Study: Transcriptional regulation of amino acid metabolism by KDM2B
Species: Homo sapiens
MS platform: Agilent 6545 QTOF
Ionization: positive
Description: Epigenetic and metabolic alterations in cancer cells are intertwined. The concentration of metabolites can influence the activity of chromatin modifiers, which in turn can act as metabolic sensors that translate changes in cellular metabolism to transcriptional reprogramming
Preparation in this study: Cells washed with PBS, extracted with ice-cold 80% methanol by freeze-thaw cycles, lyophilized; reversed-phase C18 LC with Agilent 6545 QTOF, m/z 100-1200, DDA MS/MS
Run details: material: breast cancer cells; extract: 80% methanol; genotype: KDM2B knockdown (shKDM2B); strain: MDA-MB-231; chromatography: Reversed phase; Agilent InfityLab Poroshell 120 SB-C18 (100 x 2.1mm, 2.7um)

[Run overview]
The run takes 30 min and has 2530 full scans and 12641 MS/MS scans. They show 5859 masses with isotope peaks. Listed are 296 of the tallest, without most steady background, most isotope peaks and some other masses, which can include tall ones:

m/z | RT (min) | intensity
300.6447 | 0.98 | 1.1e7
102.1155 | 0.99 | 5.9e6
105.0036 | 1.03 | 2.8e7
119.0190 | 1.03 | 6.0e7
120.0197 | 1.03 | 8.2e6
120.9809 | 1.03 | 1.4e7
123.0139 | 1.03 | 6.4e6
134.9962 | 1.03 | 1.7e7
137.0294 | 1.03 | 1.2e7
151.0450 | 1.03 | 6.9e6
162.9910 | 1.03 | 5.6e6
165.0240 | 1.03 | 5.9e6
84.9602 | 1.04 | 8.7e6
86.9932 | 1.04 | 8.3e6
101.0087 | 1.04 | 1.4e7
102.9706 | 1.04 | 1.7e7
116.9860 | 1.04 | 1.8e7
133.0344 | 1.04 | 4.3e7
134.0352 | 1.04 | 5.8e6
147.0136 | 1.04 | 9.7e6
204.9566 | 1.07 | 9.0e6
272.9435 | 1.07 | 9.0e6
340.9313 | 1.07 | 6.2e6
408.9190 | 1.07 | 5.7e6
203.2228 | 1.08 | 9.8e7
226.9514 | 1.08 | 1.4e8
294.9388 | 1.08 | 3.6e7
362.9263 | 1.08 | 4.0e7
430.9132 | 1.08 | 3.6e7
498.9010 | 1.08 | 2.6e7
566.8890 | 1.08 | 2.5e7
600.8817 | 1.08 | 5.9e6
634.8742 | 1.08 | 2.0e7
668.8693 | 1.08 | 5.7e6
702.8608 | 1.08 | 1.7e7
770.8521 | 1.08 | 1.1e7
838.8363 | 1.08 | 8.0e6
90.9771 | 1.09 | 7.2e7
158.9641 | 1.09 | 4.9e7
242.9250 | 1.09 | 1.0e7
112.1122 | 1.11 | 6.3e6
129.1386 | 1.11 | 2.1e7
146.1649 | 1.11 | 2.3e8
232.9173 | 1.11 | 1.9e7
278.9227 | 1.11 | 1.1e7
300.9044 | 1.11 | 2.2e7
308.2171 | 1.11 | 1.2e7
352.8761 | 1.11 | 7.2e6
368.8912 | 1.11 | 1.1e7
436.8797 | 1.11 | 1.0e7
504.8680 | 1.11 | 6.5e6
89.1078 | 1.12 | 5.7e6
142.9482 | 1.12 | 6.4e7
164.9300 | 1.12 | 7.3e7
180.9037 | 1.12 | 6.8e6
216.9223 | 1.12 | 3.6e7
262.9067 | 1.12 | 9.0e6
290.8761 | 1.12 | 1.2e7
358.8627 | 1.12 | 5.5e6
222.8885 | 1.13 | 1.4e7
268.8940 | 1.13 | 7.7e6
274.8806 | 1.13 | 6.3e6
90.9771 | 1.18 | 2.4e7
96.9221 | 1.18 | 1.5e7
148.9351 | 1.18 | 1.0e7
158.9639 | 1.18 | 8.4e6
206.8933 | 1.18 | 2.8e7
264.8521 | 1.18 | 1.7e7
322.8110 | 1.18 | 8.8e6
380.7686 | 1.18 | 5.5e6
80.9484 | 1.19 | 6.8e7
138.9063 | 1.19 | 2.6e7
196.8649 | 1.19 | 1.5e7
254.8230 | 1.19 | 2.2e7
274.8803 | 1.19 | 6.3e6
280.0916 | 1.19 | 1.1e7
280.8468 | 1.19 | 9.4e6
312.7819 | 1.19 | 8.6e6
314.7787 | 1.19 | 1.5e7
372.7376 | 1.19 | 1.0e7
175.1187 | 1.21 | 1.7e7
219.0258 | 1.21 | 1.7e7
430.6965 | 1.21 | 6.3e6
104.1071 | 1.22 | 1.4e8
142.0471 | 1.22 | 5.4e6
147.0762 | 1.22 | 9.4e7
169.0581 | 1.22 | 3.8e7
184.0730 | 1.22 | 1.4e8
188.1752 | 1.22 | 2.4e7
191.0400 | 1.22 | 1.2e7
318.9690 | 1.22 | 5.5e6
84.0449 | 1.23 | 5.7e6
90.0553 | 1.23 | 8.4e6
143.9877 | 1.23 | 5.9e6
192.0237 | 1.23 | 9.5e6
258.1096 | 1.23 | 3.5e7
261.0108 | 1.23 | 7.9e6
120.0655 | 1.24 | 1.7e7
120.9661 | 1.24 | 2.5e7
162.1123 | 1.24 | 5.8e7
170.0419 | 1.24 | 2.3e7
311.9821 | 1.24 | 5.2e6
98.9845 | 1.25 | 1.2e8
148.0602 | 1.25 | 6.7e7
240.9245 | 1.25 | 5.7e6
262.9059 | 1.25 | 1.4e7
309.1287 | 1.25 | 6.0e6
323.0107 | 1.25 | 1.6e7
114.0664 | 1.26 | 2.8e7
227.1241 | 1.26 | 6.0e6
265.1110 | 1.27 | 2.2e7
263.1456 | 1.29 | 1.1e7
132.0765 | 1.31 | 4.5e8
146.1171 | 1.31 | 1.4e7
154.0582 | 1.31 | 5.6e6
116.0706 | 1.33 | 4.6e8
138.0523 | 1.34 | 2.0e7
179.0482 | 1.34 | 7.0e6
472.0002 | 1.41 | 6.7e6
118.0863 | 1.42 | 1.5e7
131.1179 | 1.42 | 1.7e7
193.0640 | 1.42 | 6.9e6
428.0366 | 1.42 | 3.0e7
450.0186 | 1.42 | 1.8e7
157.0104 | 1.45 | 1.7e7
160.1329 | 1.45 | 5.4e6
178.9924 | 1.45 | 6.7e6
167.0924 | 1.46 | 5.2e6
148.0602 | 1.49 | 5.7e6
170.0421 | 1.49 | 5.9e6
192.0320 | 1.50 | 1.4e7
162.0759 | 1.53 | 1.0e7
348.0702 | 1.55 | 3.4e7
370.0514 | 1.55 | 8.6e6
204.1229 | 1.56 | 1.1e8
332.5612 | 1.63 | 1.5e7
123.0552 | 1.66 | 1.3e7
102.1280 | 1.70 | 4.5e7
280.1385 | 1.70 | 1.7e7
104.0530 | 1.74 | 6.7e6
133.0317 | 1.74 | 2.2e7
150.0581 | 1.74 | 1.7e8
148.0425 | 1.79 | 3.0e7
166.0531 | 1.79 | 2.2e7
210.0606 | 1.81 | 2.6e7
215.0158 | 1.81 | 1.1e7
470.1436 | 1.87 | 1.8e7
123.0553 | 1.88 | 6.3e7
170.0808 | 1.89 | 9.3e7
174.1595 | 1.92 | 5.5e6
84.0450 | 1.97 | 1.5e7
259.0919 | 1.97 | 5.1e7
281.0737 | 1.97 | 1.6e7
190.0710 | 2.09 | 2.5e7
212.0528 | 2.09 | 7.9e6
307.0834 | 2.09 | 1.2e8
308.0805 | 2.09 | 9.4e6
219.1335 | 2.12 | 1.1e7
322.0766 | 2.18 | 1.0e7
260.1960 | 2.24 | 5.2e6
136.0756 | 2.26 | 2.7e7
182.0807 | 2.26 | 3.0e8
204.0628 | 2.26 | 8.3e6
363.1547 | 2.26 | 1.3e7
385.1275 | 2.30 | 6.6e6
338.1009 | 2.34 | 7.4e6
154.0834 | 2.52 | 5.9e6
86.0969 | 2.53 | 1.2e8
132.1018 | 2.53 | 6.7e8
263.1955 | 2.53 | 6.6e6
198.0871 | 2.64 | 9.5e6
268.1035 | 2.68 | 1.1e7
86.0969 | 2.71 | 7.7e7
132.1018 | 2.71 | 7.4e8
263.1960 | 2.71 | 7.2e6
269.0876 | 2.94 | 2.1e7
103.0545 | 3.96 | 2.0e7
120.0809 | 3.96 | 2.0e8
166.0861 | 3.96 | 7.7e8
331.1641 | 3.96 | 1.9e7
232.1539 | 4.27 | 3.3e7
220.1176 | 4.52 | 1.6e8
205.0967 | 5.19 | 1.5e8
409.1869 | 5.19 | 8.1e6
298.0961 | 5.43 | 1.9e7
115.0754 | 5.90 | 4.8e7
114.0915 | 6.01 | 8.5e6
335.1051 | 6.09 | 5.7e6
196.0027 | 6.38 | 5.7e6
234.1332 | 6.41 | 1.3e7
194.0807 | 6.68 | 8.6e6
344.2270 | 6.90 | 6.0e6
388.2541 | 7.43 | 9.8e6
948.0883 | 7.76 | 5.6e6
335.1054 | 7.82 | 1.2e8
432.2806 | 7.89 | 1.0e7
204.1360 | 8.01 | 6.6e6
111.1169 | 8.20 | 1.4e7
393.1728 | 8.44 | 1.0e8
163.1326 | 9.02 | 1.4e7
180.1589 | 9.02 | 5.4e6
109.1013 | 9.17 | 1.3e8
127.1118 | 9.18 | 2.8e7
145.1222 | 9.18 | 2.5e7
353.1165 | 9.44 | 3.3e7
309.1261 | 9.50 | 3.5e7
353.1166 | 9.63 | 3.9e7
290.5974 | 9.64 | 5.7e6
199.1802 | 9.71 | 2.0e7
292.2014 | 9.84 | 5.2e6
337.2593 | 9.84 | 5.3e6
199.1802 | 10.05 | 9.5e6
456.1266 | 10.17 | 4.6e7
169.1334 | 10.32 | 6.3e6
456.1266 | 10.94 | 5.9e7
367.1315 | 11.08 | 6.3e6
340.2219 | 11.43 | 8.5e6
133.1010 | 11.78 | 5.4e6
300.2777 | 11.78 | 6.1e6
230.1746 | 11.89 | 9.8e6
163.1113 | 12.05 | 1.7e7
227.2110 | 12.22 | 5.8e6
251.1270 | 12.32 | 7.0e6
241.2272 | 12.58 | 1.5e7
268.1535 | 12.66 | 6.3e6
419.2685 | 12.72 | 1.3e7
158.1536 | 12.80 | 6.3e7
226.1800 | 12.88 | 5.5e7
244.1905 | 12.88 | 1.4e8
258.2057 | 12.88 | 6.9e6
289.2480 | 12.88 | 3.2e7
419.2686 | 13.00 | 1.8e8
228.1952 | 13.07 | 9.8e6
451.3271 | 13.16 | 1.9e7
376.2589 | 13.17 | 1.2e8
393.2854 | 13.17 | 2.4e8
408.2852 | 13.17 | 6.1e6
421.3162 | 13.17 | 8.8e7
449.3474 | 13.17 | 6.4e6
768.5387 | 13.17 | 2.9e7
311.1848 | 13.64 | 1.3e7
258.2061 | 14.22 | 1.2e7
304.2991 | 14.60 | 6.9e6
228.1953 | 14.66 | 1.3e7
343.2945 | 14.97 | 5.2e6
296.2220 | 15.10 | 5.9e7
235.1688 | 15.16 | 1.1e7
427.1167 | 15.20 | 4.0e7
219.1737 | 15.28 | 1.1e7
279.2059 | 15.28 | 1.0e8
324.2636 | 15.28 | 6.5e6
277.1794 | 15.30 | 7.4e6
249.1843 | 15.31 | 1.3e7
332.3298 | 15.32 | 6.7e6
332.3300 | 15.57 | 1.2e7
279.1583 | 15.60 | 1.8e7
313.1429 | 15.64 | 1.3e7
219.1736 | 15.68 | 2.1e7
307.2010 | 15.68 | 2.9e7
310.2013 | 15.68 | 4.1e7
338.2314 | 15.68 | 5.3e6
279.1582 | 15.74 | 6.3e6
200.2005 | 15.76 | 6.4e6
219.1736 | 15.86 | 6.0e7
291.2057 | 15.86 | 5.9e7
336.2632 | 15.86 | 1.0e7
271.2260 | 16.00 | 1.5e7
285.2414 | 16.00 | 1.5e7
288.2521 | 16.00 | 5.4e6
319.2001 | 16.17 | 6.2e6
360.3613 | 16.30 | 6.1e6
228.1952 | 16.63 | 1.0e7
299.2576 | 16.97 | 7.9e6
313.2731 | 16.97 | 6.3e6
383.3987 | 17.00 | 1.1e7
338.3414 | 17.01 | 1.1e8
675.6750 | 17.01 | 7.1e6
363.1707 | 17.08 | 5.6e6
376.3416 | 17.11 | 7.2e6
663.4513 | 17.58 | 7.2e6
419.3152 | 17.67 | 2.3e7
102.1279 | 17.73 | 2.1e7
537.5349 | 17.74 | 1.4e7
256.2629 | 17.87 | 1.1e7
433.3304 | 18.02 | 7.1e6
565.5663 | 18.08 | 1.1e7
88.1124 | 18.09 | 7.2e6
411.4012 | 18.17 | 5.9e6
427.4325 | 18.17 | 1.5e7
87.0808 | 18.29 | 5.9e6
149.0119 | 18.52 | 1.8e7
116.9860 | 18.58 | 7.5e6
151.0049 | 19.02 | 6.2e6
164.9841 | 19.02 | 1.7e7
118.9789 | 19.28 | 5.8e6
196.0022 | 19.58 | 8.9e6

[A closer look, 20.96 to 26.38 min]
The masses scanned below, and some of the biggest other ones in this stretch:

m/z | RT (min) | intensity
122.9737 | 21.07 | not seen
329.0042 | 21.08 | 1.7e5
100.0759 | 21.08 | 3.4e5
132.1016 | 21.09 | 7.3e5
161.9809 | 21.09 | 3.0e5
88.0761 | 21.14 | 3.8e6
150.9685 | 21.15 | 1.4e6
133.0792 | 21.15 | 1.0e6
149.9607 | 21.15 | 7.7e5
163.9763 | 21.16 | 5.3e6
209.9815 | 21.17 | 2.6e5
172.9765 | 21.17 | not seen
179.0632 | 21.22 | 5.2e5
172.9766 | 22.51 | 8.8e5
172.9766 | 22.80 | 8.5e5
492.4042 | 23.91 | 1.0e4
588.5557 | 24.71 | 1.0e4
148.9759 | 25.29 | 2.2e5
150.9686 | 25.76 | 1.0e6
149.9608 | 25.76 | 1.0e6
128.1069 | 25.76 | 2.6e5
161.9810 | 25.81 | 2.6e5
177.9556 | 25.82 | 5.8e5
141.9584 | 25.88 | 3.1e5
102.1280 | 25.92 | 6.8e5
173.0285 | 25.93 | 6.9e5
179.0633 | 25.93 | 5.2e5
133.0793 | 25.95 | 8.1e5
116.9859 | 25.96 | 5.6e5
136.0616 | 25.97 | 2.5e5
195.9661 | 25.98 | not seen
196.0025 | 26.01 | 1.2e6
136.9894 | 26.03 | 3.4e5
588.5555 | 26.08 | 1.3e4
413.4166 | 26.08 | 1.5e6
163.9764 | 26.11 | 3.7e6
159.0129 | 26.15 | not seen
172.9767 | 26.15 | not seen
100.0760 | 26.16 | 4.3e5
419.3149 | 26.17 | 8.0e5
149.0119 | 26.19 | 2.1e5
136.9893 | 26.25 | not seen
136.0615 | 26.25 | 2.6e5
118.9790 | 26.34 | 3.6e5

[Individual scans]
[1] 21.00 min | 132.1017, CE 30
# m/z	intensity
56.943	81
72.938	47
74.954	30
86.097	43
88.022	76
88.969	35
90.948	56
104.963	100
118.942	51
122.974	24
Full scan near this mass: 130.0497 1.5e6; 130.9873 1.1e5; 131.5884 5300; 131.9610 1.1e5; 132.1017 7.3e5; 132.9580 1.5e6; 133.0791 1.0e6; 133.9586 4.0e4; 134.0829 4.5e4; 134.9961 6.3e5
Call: The ion is C6H14NO2+. Some main peaks are unassigned, so the spectrum may be mixed.

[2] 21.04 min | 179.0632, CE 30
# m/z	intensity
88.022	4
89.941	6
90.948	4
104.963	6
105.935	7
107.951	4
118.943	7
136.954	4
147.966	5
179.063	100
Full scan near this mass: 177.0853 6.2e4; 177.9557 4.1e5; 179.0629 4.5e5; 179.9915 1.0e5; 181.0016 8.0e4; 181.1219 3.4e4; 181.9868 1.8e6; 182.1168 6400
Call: Likely inorganic or metal-containing ion. (p = 0.80)

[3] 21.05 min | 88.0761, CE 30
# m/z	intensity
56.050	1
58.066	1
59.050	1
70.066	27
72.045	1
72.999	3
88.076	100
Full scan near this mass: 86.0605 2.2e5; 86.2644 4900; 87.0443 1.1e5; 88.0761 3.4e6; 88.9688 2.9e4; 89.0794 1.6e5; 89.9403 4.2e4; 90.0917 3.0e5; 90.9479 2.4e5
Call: The ion is C4H10NO+. (p = 0.92).
Candidates, with the chance of each:
- Diethanolamine, OCCNCCO as [M+H-H2O]+, p=28%
- 1,2-dimethylaziridin-2-ol, CN1CC1(C)O as [M+H]+, p=5%
- 2-(1-Aziridinyl)ethanol, OCCN1CC1 as [M+H]+, p=4%
- something else, p=63%
Annotated peaks:
- 56.050: C3H6N+ (CH4O lost)
- 70.066: C4H8N+ (H2O lost)
- 88.076: C4H10NO+ (precursor)

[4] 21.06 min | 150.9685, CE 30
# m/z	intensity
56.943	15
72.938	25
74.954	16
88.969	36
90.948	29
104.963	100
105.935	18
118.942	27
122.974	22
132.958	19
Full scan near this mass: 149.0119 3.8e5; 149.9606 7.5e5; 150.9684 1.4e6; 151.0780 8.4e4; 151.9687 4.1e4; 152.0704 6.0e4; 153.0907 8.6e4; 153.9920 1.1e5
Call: Likely inorganic or metal-containing ion. (p = 0.80)

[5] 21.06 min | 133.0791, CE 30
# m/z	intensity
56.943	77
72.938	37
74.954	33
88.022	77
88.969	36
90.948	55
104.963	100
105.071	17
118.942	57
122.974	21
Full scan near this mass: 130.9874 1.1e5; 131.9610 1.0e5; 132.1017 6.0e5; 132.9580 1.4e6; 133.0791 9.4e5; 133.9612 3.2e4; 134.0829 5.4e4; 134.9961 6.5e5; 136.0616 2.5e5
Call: Best ion formula, uncertain: C5H13N2S+. Some main peaks are unassigned, so the spectrum may be mixed. The spectrum may be mixed.

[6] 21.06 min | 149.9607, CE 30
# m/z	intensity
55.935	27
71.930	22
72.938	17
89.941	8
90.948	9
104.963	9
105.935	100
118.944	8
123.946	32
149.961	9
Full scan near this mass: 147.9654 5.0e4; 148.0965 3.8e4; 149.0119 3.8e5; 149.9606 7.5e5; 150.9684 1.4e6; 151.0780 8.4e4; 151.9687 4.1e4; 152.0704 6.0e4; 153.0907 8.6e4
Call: Likely inorganic or metal-containing ion. (p = 0.80)

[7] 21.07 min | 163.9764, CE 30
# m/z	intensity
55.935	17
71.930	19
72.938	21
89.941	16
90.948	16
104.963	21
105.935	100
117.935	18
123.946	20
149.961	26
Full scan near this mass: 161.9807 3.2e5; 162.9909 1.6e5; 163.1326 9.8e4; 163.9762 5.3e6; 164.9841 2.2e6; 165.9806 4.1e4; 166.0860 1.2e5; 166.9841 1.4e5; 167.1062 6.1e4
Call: Likely inorganic or metal-containing ion. (p = 0.80)

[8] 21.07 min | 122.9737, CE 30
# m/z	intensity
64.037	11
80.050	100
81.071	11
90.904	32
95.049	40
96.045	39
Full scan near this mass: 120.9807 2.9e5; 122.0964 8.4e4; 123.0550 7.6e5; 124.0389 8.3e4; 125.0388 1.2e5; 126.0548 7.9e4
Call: Unknown.

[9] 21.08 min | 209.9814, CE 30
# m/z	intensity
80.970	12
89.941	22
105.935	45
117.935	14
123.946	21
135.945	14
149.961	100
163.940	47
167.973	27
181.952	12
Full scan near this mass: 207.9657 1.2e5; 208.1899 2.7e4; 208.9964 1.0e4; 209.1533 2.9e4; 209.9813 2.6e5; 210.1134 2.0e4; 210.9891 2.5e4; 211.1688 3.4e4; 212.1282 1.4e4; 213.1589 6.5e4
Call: Likely inorganic or metal-containing ion. (p = 0.80)

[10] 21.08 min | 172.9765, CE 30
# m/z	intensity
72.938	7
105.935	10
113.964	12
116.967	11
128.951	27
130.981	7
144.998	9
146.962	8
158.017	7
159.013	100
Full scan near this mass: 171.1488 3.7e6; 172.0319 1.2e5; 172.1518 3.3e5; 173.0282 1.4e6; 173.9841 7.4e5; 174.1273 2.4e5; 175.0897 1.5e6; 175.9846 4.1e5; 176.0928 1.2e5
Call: Likely inorganic or metal-containing ion. (p = 0.80)

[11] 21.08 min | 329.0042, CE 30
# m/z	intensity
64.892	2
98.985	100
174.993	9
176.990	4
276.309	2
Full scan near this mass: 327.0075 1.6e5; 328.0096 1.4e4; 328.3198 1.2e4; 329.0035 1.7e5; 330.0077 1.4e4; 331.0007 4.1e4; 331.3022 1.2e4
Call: Best ion formula, uncertain: C9H19Cl3O4P+. The selected precursor is its M+2 isotope peak. (p = 0.86)

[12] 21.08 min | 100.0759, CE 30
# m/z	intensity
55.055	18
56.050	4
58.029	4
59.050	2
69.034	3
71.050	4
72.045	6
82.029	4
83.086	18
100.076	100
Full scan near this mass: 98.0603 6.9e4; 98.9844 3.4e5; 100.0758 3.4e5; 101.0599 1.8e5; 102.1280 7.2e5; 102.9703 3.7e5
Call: Best ion formula, uncertain: C5H10NO+. (p = 0.85).
Annotated peaks:
- 55.055: C4H7+ (CH3NO lost)
- 56.050: C3H6N+ (C2H4O lost)
- 58.029: C2H4NO+ (C3H6 lost)
- 59.050: C3H7O+ (C2H3N lost)
- 69.034: C4H5O+ (CH5N lost)
- 71.050: C4H7O+ (CH3N lost)
- 72.045: C3H6NO+ (C2H4 lost)
- 100.076: C5H10NO+ (precursor)

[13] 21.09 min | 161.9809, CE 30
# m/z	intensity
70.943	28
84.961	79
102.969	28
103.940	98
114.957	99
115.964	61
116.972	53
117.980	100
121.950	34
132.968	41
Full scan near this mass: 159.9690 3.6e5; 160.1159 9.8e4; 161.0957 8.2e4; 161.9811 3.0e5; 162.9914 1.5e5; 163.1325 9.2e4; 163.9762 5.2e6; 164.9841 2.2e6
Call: Likely inorganic or metal-containing ion. (p = 0.80)

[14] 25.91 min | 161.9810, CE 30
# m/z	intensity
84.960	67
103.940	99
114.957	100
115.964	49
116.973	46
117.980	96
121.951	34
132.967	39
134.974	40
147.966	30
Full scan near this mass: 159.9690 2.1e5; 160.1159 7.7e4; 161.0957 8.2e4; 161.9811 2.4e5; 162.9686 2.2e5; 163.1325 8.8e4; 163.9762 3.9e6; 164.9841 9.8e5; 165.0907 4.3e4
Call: Likely inorganic or metal-containing ion. (p = 0.80)

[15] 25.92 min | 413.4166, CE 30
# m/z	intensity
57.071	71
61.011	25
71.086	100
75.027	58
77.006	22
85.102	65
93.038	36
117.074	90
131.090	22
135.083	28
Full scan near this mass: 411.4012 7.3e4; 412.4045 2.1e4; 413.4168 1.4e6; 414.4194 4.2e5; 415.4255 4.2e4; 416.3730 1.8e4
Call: Small ions: 85.102 C6H13+, 71.086 C5H11+.

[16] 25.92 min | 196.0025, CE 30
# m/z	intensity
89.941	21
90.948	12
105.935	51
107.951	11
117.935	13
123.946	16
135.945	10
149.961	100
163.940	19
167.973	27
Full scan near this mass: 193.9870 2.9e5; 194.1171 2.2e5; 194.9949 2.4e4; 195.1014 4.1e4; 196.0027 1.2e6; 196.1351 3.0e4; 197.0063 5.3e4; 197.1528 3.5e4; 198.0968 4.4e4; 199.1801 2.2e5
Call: Likely inorganic or metal-containing ion. (p = 0.80)

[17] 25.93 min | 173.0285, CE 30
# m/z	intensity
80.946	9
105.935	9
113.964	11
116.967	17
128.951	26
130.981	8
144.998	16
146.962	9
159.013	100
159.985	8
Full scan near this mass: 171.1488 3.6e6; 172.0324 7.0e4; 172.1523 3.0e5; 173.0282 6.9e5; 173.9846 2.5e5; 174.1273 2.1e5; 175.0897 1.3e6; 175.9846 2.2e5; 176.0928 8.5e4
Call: Likely inorganic or metal-containing ion. (p = 0.80)

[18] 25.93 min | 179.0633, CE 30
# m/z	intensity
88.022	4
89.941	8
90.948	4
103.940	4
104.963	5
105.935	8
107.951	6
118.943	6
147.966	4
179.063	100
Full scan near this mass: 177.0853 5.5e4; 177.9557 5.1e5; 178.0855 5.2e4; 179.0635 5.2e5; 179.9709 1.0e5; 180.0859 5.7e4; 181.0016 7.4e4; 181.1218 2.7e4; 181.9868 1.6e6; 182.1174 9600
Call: Likely inorganic or metal-containing ion. (p = 0.80)

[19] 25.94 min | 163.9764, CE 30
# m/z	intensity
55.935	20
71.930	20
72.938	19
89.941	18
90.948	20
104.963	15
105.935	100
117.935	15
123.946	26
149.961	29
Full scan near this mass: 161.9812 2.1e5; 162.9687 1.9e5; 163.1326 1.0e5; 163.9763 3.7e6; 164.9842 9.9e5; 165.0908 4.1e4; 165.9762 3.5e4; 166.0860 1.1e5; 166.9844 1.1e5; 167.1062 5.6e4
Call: Likely inorganic or metal-containing ion. (p = 0.80)

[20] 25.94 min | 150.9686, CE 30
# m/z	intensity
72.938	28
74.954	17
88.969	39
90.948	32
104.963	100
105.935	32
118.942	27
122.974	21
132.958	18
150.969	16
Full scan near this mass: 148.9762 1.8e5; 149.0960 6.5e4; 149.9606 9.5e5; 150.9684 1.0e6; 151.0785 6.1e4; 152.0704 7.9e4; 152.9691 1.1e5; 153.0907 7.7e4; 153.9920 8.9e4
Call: Likely inorganic or metal-containing ion. (p = 0.80)

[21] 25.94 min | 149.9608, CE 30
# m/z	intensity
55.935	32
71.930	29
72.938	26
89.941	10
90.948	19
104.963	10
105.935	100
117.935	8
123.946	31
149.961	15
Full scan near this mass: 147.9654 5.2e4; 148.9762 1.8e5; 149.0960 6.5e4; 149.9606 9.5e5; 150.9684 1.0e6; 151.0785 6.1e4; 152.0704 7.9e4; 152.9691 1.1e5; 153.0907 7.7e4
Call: Likely inorganic or metal-containing ion. (p = 0.80)

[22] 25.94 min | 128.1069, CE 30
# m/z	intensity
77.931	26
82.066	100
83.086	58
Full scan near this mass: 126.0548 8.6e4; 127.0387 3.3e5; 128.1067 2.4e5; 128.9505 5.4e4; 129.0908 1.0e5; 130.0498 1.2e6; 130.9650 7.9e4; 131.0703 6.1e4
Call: Likely formula C7H13NO ([M+H]+, ion C7H14NO+). (p = 0.78).
Candidates for C7H13NO [M+H]+, with the chance of each:
- N-Cyclohexylformamide, O=CNC1CCCCC1, p=30%
- Cyclohexanecarboxamide, NC(=O)C1CCCCC1, p=6%
- something else, p=64%
Annotated peaks:
- 82.066: C5H8N+ (C2H6O lost)
- 83.086: C6H11+ (CH3NO lost)

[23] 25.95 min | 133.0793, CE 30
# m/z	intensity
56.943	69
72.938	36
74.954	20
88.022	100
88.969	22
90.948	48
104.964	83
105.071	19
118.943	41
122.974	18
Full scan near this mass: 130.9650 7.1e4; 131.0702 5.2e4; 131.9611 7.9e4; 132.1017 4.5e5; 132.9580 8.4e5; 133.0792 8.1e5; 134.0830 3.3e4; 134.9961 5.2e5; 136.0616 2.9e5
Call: Best ion formula, uncertain: C5H13N2S+. Some main peaks are unassigned, so the spectrum may be mixed. The spectrum may be mixed.

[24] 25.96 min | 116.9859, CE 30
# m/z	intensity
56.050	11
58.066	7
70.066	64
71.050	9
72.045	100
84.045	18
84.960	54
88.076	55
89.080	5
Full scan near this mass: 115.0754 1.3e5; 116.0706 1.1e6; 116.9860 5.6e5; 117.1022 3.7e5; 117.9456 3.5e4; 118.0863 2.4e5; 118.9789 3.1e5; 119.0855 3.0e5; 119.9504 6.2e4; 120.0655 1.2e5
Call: Precursor loses CH4O to 84.960.

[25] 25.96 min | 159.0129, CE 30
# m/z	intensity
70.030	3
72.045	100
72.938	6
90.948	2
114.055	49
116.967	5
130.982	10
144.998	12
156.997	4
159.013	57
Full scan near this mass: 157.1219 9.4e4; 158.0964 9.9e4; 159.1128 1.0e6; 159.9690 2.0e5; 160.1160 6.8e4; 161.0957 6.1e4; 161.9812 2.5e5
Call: Likely inorganic or metal-containing ion. This scan alone may not settle the call. (p = 0.78)

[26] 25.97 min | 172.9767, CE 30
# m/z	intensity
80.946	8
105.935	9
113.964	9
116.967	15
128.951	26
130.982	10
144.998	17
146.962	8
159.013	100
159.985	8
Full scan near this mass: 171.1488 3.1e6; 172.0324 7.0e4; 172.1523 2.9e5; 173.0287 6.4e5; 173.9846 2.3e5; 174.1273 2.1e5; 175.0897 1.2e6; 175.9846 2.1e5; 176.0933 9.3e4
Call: Likely inorganic or metal-containing ion. (p = 0.80)

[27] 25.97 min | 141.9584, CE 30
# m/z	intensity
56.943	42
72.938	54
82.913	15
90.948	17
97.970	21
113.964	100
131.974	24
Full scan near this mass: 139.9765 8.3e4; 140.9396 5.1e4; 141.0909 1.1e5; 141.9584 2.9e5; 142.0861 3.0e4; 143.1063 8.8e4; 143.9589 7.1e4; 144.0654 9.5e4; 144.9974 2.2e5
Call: Likely inorganic or metal-containing ion. (p = 0.80)

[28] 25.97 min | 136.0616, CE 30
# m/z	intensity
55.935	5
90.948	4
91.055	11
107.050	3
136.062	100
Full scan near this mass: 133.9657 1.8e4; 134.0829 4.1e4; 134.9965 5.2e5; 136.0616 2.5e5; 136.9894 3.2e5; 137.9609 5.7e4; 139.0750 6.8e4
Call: Best ion formula, uncertain: C5H6N5+. This scan alone may not settle the call.

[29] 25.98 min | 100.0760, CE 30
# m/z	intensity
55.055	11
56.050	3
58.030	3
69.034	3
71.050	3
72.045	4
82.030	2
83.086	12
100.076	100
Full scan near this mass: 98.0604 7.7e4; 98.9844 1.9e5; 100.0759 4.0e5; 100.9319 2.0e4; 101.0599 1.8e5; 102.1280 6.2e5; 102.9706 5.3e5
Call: Best ion formula, uncertain: C5H10NO+. (p = 0.85).
Annotated peaks:
- 55.055: C4H7+ (CH3NO lost)
- 56.050: C3H6N+ (C2H4O lost)
- 58.030: C2H4NO+ (C3H6 lost)
- 69.034: C4H5O+ (CH5N lost)
- 71.050: C4H7O+ (CH3N lost)
- 72.045: C3H6NO+ (C2H4 lost)
- 100.076: C5H10NO+ (precursor)

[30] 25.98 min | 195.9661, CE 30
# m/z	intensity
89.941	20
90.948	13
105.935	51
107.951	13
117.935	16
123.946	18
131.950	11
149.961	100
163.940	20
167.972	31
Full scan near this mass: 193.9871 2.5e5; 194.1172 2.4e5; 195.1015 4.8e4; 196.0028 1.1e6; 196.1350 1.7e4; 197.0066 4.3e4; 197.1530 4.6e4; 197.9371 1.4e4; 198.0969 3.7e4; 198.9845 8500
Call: Likely inorganic or metal-containing ion. (p = 0.80)

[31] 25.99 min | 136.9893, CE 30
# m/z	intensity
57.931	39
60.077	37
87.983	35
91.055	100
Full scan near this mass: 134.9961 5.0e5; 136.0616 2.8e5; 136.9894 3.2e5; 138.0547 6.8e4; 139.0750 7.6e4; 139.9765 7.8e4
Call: Likely inorganic or metal-containing ion. This scan alone may not settle the call. (p = 0.78)

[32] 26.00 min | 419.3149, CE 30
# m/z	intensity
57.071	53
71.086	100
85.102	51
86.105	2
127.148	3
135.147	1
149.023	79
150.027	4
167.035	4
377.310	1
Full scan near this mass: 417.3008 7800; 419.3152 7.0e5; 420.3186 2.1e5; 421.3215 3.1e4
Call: Small ions: 85.102 C6H13+, 71.086 C5H11+.

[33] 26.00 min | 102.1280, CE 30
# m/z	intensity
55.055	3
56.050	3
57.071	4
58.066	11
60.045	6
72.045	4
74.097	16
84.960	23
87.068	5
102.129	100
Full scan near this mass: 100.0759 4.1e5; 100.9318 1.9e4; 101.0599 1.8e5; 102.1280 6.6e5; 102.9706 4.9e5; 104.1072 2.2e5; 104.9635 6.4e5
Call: Best ion formula, uncertain: C6H16N+.

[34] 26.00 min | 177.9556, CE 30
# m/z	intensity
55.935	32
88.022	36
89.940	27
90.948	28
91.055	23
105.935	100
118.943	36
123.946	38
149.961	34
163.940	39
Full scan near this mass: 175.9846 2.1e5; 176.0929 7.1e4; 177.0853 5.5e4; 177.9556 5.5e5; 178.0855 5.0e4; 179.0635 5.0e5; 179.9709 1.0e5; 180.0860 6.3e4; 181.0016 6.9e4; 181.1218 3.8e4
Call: Likely inorganic or metal-containing ion. (p = 0.80)

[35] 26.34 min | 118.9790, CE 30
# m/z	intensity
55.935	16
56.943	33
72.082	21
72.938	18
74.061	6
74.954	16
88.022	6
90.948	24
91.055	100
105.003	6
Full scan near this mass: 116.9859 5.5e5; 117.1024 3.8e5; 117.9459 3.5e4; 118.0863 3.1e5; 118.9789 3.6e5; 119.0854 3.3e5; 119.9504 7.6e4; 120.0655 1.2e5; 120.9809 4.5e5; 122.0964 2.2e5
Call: Likely inorganic or metal-containing ion. This scan alone may not settle the call. (p = 0.78)

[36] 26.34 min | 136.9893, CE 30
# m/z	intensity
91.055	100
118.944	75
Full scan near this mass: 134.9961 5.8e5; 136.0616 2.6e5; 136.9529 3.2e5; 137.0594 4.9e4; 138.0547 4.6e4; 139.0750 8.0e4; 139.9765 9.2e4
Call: Likely inorganic or metal-containing ion. This scan alone may not settle the call. (p = 0.78)

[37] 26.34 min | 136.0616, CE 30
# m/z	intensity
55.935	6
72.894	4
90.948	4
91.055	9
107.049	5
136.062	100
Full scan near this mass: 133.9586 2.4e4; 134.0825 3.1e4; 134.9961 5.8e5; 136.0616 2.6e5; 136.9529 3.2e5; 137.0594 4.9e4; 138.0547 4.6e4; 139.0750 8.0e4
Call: Best ion formula, uncertain: C5H6N5+.

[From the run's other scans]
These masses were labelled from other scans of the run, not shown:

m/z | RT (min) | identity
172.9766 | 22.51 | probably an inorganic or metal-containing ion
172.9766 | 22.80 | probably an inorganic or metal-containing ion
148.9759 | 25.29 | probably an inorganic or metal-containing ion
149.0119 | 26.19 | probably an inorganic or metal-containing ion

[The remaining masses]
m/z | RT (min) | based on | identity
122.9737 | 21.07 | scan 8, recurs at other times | unassigned (perhaps background, or a peak's tail)
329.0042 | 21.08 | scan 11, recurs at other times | perhaps an isotope peak of C9H19Cl3O4P+ (perhaps background, or a peak's tail)
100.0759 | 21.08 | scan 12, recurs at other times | tentatively C5H10NO+ (perhaps background, or a peak's tail)
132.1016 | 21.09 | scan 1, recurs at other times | probably C6H14NO2+ (the spectrum may be mixed) (perhaps background, or a peak's tail)
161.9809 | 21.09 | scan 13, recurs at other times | probably an inorganic or metal-containing ion (perhaps background, or a peak's tail)
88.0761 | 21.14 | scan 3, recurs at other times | C4H10NO+ (perhaps background, or a peak's tail)
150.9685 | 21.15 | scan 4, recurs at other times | probably an inorganic or metal-containing ion (perhaps background, or a peak's tail)
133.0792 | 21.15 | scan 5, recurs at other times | tentatively C5H13N2S+ (the spectrum may be mixed) (perhaps background, or a peak's tail)
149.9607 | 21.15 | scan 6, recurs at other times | probably an inorganic or metal-containing ion (perhaps background, or a peak's tail)
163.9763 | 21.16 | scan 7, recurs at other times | probably an inorganic or metal-containing ion (perhaps background, or a peak's tail)
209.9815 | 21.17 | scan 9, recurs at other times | probably an inorganic or metal-containing ion (perhaps background, or a peak's tail)
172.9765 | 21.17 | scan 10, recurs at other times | probably an inorganic or metal-containing ion (not in the survey scan, so doubtful) (perhaps background, or a peak's tail)
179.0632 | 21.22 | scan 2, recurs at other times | probably an inorganic or metal-containing ion (perhaps background, or a peak's tail)
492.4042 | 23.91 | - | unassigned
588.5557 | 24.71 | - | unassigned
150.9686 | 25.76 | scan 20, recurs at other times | probably an inorganic or metal-containing ion (perhaps background, or a peak's tail)
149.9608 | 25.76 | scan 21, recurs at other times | probably an inorganic or metal-containing ion (perhaps background, or a peak's tail)
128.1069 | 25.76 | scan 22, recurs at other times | probably C7H13NO [M+H]+ (perhaps background, or a peak's tail)
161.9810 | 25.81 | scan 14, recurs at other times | probably an inorganic or metal-containing ion (perhaps background, or a peak's tail)
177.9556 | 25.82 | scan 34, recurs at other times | probably an inorganic or metal-containing ion (perhaps background, or a peak's tail)
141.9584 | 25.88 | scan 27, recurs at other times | probably an inorganic or metal-containing ion (perhaps background, or a peak's tail)
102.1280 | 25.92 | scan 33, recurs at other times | tentatively C6H16N+ (perhaps background, or a peak's tail)
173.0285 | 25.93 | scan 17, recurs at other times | probably an inorganic or metal-containing ion (perhaps background, or a peak's tail)
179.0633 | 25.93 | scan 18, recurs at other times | probably an inorganic or metal-containing ion (perhaps background, or a peak's tail)
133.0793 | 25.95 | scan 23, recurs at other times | tentatively C5H13N2S+ (the spectrum may be mixed) (perhaps background, or a peak's tail)
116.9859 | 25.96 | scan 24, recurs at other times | unassigned (perhaps background, or a peak's tail)
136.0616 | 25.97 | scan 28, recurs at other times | tentatively C5H6N5+ (perhaps background, or a peak's tail)
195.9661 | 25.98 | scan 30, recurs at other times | probably an inorganic or metal-containing ion (not in the survey scan, so doubtful) (perhaps background, or a peak's tail)
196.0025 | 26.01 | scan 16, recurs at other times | probably an inorganic or metal-containing ion (perhaps background, or a peak's tail)
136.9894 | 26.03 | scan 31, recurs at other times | probably an inorganic or metal-containing ion (perhaps background, or a peak's tail)
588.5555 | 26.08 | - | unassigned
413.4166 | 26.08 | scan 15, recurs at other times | unassigned (perhaps background, or a peak's tail)
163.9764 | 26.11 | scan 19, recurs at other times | probably an inorganic or metal-containing ion (perhaps background, or a peak's tail)
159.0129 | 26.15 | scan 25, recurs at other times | probably an inorganic or metal-containing ion (not in the survey scan, so doubtful) (perhaps background, or a peak's tail)
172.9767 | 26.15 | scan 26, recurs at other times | probably an inorganic or metal-containing ion (not in the survey scan, so doubtful) (perhaps background, or a peak's tail)
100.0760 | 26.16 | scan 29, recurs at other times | tentatively C5H10NO+ (perhaps background, or a peak's tail)
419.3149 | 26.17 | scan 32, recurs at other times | unassigned (perhaps background, or a peak's tail)
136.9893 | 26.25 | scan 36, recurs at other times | probably an inorganic or metal-containing ion (not in the survey scan, so doubtful) (perhaps background, or a peak's tail)
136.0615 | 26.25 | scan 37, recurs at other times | tentatively C5H6N5+ (perhaps background, or a peak's tail)
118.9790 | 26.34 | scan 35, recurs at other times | probably an inorganic or metal-containing ion (perhaps background, or a peak's tail)